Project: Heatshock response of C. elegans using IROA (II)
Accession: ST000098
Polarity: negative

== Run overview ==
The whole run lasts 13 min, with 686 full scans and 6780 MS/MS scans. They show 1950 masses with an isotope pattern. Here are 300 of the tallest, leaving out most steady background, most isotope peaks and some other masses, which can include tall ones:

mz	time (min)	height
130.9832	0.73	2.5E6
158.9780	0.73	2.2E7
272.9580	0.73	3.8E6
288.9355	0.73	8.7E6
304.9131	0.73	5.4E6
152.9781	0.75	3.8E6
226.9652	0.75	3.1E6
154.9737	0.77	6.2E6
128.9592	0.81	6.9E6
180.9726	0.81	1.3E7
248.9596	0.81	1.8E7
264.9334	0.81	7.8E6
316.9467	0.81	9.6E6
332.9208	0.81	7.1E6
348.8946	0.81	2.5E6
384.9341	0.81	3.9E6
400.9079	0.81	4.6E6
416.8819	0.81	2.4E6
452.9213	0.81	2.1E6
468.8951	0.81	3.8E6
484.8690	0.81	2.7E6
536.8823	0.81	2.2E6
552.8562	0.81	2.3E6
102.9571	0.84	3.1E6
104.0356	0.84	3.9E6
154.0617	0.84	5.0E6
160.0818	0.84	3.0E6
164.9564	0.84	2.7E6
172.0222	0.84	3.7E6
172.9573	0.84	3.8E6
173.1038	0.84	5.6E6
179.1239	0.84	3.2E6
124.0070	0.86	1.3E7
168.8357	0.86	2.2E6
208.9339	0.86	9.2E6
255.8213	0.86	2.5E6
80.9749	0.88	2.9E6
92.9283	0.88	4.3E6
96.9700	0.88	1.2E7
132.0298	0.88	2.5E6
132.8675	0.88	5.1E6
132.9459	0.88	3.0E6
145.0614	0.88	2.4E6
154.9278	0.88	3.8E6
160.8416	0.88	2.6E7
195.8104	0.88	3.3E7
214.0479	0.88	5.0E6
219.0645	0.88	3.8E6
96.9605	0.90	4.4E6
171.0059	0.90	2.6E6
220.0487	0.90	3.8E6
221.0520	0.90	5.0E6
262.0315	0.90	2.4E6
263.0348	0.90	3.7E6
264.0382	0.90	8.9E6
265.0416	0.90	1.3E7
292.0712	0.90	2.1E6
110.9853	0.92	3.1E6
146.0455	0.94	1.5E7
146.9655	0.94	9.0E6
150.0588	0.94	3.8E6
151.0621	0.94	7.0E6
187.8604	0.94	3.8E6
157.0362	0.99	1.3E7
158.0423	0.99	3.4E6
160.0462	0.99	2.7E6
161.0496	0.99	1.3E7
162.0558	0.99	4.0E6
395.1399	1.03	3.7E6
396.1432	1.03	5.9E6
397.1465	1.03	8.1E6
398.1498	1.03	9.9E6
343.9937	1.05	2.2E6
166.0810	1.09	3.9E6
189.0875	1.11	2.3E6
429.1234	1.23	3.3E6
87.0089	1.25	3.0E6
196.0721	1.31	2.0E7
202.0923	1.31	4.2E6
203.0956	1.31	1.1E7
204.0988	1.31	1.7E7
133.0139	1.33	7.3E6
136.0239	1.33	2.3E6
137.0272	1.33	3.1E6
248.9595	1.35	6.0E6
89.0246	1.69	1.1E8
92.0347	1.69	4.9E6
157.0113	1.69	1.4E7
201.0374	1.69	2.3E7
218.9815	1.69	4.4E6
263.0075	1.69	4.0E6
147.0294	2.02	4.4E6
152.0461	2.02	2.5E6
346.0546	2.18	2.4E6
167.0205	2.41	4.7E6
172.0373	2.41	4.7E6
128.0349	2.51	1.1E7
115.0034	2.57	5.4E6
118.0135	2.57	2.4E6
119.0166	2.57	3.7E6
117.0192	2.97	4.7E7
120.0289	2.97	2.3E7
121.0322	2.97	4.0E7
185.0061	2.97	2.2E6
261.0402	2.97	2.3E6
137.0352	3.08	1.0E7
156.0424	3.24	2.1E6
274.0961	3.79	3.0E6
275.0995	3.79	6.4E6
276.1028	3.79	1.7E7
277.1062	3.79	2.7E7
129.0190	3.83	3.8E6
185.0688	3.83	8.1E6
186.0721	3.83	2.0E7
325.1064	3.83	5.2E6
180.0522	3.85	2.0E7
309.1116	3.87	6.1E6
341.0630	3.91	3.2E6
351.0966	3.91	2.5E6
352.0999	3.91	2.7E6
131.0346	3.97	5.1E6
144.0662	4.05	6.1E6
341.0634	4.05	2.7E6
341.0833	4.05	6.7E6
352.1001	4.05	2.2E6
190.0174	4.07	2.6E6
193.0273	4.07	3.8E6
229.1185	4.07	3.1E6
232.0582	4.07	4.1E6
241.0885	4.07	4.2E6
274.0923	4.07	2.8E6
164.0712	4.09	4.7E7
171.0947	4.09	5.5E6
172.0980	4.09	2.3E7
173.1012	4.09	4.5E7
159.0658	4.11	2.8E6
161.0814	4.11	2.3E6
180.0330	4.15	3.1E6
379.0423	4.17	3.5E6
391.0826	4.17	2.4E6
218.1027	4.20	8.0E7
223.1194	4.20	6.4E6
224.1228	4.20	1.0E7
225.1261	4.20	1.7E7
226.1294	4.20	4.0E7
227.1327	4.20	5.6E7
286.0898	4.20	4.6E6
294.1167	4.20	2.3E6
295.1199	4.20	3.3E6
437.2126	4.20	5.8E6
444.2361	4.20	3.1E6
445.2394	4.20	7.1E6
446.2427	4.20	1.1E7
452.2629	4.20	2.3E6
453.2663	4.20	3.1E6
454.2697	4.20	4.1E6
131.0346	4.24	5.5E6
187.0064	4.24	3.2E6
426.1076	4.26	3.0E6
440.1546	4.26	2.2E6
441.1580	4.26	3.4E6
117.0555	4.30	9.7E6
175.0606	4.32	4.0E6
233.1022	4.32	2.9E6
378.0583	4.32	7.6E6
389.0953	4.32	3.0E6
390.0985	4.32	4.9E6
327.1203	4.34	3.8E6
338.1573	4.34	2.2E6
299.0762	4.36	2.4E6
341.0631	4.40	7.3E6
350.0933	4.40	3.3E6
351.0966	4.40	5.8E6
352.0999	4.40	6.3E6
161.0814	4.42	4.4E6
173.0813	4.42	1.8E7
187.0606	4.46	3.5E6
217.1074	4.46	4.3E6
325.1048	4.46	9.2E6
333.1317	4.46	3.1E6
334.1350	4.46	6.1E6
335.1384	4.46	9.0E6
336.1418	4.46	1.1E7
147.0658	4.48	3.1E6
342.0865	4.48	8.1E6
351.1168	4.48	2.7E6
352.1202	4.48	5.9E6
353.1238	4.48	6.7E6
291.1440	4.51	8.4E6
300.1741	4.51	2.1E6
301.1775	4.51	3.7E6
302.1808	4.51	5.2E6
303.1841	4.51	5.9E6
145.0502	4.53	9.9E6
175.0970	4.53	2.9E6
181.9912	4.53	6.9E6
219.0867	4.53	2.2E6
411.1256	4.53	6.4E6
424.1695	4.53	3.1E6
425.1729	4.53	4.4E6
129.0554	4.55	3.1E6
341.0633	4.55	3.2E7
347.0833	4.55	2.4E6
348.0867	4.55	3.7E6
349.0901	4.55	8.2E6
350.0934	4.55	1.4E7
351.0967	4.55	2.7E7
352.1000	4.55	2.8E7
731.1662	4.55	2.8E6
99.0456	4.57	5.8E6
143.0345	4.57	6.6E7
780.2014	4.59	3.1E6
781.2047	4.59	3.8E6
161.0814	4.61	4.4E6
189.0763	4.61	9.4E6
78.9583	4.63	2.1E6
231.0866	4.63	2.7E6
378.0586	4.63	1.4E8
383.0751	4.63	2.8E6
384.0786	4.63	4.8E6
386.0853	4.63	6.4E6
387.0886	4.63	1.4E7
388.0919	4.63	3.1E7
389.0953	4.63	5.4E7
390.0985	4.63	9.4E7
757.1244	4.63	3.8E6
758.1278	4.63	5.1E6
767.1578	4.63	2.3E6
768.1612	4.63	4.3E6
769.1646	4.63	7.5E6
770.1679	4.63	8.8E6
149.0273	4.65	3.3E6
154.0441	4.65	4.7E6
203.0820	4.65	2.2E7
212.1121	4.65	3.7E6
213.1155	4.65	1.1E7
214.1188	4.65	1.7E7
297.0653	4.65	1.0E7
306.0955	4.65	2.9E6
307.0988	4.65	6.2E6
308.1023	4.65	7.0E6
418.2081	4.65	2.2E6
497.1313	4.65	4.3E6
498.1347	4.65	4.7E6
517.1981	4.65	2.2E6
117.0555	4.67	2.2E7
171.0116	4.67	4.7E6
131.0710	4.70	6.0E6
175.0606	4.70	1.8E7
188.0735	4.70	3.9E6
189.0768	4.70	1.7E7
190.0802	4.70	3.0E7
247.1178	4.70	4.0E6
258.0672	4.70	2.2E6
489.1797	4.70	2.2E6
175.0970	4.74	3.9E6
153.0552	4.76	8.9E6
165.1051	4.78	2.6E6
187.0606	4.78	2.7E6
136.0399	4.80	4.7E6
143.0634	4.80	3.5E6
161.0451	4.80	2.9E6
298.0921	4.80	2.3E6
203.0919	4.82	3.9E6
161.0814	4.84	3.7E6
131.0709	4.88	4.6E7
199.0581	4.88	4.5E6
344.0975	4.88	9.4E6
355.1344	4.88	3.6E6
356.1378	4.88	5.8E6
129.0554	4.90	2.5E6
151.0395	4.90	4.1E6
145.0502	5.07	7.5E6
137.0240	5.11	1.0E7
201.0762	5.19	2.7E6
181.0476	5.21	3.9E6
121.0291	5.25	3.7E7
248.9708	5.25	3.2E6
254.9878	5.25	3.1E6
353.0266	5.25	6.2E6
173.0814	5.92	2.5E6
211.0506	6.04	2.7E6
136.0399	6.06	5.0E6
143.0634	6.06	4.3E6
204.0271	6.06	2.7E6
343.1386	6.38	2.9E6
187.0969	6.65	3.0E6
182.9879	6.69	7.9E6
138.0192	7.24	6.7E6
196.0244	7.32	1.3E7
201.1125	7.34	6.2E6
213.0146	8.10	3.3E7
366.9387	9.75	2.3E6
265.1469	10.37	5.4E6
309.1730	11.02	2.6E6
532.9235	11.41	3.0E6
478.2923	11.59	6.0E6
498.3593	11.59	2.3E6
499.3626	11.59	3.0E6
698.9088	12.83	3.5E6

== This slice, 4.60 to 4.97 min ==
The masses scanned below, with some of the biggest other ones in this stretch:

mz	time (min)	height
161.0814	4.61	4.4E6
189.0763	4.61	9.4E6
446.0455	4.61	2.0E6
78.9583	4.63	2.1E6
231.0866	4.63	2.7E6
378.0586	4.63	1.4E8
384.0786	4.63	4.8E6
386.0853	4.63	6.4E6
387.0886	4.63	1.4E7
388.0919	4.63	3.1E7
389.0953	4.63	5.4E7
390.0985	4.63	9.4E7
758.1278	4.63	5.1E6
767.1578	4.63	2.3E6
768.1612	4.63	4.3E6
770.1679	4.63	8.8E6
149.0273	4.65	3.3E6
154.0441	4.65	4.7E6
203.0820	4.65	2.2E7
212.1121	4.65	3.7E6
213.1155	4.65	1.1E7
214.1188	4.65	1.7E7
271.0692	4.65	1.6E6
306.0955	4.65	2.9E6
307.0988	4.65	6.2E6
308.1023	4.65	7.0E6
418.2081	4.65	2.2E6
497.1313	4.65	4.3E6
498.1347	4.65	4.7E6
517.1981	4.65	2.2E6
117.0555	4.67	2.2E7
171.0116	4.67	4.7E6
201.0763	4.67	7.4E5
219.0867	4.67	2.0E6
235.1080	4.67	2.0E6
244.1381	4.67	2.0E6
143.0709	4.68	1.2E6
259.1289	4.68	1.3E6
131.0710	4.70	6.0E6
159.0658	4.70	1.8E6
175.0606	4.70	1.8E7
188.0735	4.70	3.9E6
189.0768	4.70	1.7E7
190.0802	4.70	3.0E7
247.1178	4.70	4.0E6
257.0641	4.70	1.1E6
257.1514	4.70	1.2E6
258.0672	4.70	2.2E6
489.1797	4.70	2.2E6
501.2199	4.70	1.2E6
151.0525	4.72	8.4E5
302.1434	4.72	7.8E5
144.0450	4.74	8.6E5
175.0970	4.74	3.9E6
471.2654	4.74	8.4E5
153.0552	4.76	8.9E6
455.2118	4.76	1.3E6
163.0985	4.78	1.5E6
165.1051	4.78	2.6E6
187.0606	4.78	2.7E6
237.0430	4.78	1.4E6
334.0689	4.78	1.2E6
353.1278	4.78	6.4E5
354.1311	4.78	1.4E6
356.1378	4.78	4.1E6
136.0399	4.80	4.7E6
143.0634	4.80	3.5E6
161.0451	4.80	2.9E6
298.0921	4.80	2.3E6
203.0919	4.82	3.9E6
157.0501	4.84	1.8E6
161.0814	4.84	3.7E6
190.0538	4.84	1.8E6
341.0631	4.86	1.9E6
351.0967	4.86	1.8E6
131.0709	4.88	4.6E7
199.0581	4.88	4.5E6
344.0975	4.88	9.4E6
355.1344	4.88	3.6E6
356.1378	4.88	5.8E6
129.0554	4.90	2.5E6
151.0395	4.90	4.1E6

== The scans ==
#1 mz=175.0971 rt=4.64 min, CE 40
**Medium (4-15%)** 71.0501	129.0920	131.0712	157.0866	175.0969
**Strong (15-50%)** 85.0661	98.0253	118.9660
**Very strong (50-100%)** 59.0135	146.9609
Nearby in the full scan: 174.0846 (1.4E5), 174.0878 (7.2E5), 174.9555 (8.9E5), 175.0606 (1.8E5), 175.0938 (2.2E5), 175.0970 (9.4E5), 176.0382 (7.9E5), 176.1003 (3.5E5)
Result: No confident formula. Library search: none. The spectrum may be mixed.

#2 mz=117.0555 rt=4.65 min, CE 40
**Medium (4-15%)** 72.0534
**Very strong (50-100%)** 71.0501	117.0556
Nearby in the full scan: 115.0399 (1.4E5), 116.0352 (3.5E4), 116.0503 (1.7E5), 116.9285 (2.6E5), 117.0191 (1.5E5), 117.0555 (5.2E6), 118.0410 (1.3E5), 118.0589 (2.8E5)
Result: Composition C5H9O3-; not identified further. Likely class: Fatty Acyls.
Peak assignments: 71.0501 = C4H7O- loss of CH2O2; 117.0556 = C5H9O3- precursor

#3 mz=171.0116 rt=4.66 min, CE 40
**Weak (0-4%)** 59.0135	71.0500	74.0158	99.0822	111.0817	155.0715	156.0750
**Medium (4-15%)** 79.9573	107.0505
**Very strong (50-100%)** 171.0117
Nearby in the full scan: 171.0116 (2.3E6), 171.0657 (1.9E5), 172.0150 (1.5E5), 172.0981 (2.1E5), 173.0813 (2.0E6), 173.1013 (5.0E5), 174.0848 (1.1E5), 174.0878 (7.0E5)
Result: [M-H]- of C7H8O3S, probably p-Toluenesulfonic acid, Cc1ccc(S(=O)(=O)O)cc1. Likely class: Benzene and substituted derivatives.
Peak assignments: 59.0135 = C2H3O2-; 71.0500 = C4H7O- loss of C3O2S; 107.0505 = C7H7O- loss of O2S; 171.0117 = C7H7O3S- precursor
Ranked candidates for C7H8O3S [M-H]-: 83% p-Toluenesulfonic acid, Cc1ccc(S(=O)(=O)O)cc1; 5% 2-Methylbenzenesulfonic acid, Cc1ccccc1S(=O)(=O)O; 12% none of these

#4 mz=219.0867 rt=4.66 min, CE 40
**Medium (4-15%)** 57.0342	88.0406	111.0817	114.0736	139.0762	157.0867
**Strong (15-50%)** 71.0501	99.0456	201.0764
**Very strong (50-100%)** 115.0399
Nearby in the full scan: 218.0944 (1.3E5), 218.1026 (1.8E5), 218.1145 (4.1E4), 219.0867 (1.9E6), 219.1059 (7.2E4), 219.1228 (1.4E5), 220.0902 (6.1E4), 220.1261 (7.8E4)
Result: Composition C9H15O6-; not identified further.
Peak assignments: 57.0342 = C3H5O-; 71.0501 = C4H7O-; 99.0456 = C5H7O2-; 111.0817 = C7H11O-; 115.0399 = C5H7O3-; 139.0762 = C8H11O2- loss of CH4O4; 157.0867 = C8H13O3- loss of CH2O3; 201.0764 = C9H13O5- loss of H2O

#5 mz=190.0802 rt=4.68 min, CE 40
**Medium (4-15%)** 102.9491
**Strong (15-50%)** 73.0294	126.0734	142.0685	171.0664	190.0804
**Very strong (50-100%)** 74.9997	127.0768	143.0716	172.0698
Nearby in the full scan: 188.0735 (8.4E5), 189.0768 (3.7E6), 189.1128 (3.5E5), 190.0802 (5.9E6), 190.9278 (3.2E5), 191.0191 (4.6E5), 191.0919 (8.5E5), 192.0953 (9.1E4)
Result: Precursor loses H2O to 172.0698. No confident formula. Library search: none.

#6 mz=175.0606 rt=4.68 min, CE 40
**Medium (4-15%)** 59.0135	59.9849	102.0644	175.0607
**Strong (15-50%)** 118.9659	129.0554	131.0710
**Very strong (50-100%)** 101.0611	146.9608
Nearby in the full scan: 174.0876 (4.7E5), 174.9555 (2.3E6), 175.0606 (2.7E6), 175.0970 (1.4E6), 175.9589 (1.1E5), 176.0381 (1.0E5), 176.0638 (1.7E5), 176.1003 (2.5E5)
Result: Composition C7H11O5-; not identified further.
Peak assignments: 59.0135 = C2H3O2-; 101.0611 = C5H9O2- loss of C2H2O3; 129.0554 = C6H9O3- loss of CH2O2; 131.0710 = C6H11O3- loss of CO2; 175.0607 = C7H11O5- precursor

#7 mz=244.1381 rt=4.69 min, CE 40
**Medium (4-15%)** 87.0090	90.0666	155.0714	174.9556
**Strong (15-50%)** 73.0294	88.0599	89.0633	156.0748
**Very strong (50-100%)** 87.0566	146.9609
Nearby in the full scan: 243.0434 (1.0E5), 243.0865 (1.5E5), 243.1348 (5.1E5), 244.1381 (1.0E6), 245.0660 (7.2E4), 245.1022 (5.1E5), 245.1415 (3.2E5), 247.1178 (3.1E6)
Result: No confident formula. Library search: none.

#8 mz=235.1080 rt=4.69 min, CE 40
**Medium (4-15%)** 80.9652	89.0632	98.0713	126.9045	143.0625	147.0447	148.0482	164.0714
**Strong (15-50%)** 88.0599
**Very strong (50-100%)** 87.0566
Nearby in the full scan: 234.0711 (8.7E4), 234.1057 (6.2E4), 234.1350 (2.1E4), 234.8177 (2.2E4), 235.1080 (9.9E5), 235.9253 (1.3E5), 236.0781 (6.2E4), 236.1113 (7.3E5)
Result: No confident formula. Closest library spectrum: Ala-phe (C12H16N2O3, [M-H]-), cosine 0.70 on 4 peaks; too weak to name it.

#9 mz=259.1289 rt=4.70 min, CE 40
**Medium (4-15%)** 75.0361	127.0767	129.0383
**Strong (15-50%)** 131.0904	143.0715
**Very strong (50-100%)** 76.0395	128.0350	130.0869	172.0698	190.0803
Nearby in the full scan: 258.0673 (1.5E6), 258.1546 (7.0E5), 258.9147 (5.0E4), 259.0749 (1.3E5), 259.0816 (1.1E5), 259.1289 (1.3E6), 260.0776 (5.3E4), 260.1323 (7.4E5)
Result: Precursor loses C5H7NO3 to 130.0869. No confident formula. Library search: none.

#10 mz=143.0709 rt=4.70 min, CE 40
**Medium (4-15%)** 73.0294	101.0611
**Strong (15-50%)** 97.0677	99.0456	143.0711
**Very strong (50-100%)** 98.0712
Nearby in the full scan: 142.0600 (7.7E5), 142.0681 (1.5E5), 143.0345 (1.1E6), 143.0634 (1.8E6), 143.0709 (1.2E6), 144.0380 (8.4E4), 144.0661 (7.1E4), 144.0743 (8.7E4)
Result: Composition C7H11O3-; not identified further. Much of the strong signal is not assigned to this ion. The spectrum may be mixed.

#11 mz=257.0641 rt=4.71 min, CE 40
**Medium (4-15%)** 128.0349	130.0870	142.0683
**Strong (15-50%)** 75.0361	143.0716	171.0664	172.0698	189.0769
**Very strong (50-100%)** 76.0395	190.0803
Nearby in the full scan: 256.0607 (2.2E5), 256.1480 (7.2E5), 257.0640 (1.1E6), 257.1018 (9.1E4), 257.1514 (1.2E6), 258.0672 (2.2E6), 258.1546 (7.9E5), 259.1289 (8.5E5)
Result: Appears at about the same time as scan 10, and together they fit one molecule, C7H12O3, as [M-H]- there and [M+CF3COO]- here. From this scan alone: No confident formula. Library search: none. The spectrum may be mixed.

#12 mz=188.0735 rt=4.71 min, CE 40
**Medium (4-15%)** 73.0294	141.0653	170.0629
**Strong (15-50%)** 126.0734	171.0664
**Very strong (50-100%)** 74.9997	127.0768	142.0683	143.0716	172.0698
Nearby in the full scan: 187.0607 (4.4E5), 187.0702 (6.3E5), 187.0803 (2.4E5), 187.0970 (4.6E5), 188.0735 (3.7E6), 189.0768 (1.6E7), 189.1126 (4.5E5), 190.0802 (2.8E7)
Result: Precursor loses H2O to 170.0629, CH2O2 to 142.0683. No confident formula. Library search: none.

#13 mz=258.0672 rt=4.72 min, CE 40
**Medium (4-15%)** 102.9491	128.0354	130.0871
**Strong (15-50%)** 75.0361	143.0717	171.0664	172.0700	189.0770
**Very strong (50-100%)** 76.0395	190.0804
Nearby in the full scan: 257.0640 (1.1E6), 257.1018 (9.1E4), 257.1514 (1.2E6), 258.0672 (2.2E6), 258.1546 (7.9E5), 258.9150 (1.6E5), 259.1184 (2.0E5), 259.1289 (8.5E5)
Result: No confident formula. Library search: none.

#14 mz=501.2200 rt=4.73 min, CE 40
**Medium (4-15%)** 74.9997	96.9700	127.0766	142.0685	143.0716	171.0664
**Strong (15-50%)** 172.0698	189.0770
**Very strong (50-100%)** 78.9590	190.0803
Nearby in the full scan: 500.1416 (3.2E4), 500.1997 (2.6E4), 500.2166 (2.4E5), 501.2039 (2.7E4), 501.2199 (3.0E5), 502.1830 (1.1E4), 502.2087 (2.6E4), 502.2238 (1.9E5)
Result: No confident formula. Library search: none.

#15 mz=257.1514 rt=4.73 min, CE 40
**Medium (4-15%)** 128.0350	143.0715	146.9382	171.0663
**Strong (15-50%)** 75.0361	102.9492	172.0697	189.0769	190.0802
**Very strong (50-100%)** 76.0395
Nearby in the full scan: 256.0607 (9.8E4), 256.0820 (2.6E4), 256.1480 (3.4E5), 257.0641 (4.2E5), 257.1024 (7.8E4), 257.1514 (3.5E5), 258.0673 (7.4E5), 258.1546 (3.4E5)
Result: No confident formula. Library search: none. The spectrum may be mixed.

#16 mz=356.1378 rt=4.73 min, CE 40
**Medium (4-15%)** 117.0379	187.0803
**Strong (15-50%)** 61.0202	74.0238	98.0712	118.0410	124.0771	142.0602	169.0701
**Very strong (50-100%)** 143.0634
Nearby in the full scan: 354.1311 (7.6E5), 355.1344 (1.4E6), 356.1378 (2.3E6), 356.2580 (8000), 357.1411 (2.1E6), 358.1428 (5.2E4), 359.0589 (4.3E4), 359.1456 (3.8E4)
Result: No confident formula. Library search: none.

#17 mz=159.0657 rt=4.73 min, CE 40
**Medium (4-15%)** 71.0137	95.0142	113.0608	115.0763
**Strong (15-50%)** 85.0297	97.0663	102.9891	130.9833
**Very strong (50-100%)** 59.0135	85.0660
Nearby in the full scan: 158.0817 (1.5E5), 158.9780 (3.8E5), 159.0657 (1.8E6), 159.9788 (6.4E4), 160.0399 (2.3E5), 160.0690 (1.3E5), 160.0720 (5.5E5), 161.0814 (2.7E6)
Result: Precursor loses C2H2O3 to 85.0660. No confident formula. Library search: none.

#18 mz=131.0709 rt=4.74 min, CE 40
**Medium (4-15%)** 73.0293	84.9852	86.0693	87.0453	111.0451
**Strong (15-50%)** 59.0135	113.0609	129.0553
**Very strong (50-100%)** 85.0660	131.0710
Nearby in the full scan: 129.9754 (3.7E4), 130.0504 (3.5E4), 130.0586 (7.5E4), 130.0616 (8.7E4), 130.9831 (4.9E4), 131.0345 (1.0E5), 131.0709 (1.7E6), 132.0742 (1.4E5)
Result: Composition C6H11O3-; not identified further.
Peak assignments: 59.0135 = C2H3O2- loss of C4H8O; 73.0293 = C3H5O2- loss of C3H6O; 85.0660 = C5H9O- loss of CH2O2; 87.0453 = C4H7O2- loss of C2H4O; 113.0609 = C6H9O2- loss of H2O; 131.0710 = C6H11O3- precursor

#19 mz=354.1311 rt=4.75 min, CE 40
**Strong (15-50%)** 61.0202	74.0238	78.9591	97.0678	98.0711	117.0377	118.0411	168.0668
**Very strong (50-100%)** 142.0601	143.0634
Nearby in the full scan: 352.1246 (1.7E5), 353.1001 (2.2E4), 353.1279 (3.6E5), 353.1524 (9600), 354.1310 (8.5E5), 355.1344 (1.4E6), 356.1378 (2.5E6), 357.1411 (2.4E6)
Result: No confident formula. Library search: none.

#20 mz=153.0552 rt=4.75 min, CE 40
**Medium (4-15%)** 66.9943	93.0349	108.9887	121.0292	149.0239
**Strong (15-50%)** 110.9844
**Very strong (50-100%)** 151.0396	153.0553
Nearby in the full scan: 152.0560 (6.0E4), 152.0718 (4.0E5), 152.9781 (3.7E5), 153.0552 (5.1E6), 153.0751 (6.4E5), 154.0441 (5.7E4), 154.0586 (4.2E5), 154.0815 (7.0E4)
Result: C8H9O3-; most likely C8H10O3 as [M-H]-. No structure assigned.

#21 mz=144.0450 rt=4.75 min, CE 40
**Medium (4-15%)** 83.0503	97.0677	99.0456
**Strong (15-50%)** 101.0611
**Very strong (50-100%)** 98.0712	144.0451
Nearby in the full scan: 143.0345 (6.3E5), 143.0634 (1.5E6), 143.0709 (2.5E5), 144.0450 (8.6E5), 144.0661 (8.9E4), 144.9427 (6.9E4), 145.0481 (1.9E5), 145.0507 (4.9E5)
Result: No confident formula. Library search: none.

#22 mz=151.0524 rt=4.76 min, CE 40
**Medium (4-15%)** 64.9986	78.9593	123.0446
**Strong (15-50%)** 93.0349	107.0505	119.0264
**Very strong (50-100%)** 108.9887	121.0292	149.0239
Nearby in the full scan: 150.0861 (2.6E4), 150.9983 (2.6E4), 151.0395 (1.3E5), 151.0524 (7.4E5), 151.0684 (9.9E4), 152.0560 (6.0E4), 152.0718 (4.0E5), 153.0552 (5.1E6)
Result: Precursor loses CH4O to 119.0264. No confident formula. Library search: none.

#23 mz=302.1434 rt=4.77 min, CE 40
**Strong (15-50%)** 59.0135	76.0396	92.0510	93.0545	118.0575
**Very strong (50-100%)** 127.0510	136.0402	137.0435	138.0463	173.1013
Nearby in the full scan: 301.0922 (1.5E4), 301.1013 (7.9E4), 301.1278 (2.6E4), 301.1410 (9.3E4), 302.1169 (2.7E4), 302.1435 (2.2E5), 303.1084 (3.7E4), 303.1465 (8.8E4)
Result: Precursor loses C5H7NO3 to 173.1013. No confident formula. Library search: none.

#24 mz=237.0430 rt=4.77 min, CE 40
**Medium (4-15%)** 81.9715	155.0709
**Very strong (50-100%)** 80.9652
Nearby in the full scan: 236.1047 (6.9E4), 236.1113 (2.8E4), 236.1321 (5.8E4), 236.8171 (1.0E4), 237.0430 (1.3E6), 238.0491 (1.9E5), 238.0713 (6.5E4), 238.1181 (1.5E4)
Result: C8H13O6S-; most likely C8H14O6S as [M-H]-. No structure assigned.
Peak assignments: 80.9652 = HO3S-; 155.0709 = C8H11O3- loss of H2O3S

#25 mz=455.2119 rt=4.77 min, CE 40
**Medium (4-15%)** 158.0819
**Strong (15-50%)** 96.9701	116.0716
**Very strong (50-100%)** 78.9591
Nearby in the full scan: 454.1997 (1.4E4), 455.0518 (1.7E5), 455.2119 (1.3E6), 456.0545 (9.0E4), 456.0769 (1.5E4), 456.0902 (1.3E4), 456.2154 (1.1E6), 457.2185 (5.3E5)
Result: No confident formula. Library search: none.

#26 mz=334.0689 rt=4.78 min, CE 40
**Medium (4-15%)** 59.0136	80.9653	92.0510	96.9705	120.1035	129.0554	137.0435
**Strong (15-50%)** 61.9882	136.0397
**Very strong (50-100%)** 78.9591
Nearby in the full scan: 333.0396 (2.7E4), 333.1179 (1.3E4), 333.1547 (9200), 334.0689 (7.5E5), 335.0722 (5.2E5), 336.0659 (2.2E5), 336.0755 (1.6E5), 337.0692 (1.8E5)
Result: No confident formula. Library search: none.

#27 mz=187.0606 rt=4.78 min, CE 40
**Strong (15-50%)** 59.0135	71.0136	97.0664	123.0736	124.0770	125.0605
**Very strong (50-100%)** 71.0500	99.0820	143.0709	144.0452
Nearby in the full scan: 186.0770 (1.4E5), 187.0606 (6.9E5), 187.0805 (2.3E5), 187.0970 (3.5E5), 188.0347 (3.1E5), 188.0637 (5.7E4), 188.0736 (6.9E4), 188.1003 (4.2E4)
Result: Composition C8H11O5-; not identified further.
Peak assignments: 59.0135 = C2H3O2-; 71.0136 = C3H3O2-; 71.0500 = C4H7O-; 97.0664 = C6H9O- loss of C2H2O4; 99.0820 = C6H11O- loss of C2O4; 125.0605 = C7H9O2- loss of CH2O3; 143.0709 = C7H11O3- loss of CO2

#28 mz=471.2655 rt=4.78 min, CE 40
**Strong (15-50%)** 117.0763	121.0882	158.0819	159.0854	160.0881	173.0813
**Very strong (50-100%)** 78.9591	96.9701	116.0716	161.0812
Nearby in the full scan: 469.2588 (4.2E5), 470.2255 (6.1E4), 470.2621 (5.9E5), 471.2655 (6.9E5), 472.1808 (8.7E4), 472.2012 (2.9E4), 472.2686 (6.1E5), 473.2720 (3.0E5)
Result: No confident formula. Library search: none.

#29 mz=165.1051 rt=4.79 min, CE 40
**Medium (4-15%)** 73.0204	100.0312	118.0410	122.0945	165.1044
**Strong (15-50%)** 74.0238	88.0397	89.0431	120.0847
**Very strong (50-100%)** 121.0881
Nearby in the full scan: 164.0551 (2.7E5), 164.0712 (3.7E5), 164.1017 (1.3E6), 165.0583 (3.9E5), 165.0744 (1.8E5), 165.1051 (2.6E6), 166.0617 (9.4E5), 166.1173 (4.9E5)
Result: Precursor loses CH3NO to 120.0847. No confident formula. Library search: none.

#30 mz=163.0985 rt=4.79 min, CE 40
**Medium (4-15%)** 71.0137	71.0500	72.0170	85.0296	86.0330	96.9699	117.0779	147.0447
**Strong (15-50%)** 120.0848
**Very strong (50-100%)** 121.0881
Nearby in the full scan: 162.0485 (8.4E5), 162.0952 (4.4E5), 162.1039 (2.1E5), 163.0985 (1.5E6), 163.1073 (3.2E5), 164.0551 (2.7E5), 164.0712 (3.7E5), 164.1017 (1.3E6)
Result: Precursor loses C2H2O to 121.0881. No confident formula. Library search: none.

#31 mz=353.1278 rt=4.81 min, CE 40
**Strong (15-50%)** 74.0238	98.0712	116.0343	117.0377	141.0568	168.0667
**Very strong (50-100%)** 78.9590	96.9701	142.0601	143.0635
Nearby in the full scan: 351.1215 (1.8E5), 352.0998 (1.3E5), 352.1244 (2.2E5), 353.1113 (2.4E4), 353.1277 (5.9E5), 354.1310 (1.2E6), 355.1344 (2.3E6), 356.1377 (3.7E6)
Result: No confident formula. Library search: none.

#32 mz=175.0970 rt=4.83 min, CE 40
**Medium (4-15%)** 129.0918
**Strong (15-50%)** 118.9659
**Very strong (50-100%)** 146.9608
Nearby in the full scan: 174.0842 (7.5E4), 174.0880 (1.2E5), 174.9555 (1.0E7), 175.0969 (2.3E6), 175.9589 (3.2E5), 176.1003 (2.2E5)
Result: Tentative composition C8H15O4-. Much of the strong signal is not assigned to this ion. The spectrum may be mixed.

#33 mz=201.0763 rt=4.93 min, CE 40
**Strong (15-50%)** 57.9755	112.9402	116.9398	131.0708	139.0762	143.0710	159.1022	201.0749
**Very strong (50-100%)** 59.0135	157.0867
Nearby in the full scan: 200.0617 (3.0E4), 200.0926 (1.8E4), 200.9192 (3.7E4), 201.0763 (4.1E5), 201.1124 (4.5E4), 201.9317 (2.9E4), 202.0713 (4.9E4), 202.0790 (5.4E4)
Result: Composition C9H13O5-; not identified further.
Peak assignments: 59.0135 = C2H3O2-; 131.0708 = C6H11O3- loss of C3H2O2; 139.0762 = C8H11O2- loss of CH2O3; 143.0710 = C7H11O3- loss of C2H2O2; 157.0867 = C8H13O3- loss of CO2; 201.0749 = C9H13O5- precursor

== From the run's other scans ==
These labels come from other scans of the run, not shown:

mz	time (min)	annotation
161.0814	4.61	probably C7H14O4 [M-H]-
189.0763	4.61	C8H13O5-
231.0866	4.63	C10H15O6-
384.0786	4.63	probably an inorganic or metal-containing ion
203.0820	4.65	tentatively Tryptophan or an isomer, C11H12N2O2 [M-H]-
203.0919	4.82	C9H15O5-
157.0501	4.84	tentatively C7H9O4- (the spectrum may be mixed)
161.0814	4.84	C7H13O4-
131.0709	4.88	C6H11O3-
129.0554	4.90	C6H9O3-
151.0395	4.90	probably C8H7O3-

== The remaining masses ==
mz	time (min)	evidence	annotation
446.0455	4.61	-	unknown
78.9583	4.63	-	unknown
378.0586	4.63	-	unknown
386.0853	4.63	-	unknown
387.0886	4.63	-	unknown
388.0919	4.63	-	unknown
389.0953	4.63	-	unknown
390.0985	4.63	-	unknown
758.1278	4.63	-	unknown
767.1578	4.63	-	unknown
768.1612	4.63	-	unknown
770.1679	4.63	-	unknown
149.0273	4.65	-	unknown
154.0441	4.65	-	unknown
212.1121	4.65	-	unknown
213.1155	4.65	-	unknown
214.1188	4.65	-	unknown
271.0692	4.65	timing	probably [M-H+HCOONa]- of the molecule that gives 203.0820 (tentatively Tryptophan or an isomer)
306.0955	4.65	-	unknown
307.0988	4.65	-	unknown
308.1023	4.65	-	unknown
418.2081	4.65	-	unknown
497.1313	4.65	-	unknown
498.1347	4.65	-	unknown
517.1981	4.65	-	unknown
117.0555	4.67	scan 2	C5H9O3-
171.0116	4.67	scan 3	likely p-Toluenesulfonic acid, C7H8O3S [M-H]-, usually a lab contaminant
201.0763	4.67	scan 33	C9H13O5-
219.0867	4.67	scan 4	C9H15O6-
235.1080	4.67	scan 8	unknown
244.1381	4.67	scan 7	unknown
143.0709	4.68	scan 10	probably C7H11O3- (the spectrum may be mixed), which with 189.0768 and 257.0641 fits [M-H]- of C7H12O3
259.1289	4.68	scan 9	unknown
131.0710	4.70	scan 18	C6H11O3-
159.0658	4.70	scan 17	unknown
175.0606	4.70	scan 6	C7H11O5-
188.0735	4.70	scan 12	unknown
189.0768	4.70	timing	probably [M+HCOO]- of the molecule that gives 143.0709 (C7H12O3)
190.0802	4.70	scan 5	unknown
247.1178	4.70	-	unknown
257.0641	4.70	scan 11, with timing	probably [M+CF3COO]- of the molecule that gives 143.0709 (C7H12O3)
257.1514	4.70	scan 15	unknown
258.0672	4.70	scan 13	unknown
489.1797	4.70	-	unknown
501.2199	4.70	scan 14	unknown
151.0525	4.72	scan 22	unknown
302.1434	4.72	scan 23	unknown
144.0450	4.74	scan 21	unknown
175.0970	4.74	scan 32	tentatively C8H15O4- (the spectrum may be mixed)
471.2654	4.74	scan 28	unknown
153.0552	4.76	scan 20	probably C8H10O3 [M-H]-
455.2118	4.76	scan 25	unknown
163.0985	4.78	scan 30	unknown
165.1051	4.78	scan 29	unknown
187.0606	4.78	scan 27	C8H11O5-
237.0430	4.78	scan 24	probably C8H14O6S [M-H]-
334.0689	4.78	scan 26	unknown
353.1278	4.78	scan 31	unknown
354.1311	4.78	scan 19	unknown
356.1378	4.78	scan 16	unknown
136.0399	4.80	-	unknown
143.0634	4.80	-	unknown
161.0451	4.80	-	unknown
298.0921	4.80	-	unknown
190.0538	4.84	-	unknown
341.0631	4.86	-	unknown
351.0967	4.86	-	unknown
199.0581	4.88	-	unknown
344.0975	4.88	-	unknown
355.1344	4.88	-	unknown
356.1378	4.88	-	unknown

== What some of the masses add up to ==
- At 4.65 min, 2 masses probably come from one molecule, tentatively Tryptophan or an isomer (C11H12N2O2): 203.0820 [M-H]- and 271.0692 [M-H+HCOONa]-.
- At 4.68 min, 3 masses probably come from one molecule, C7H12O3: 143.0709 [M-H]-, 189.0768 [M+HCOO]- and 257.0641 [M+CF3COO]-.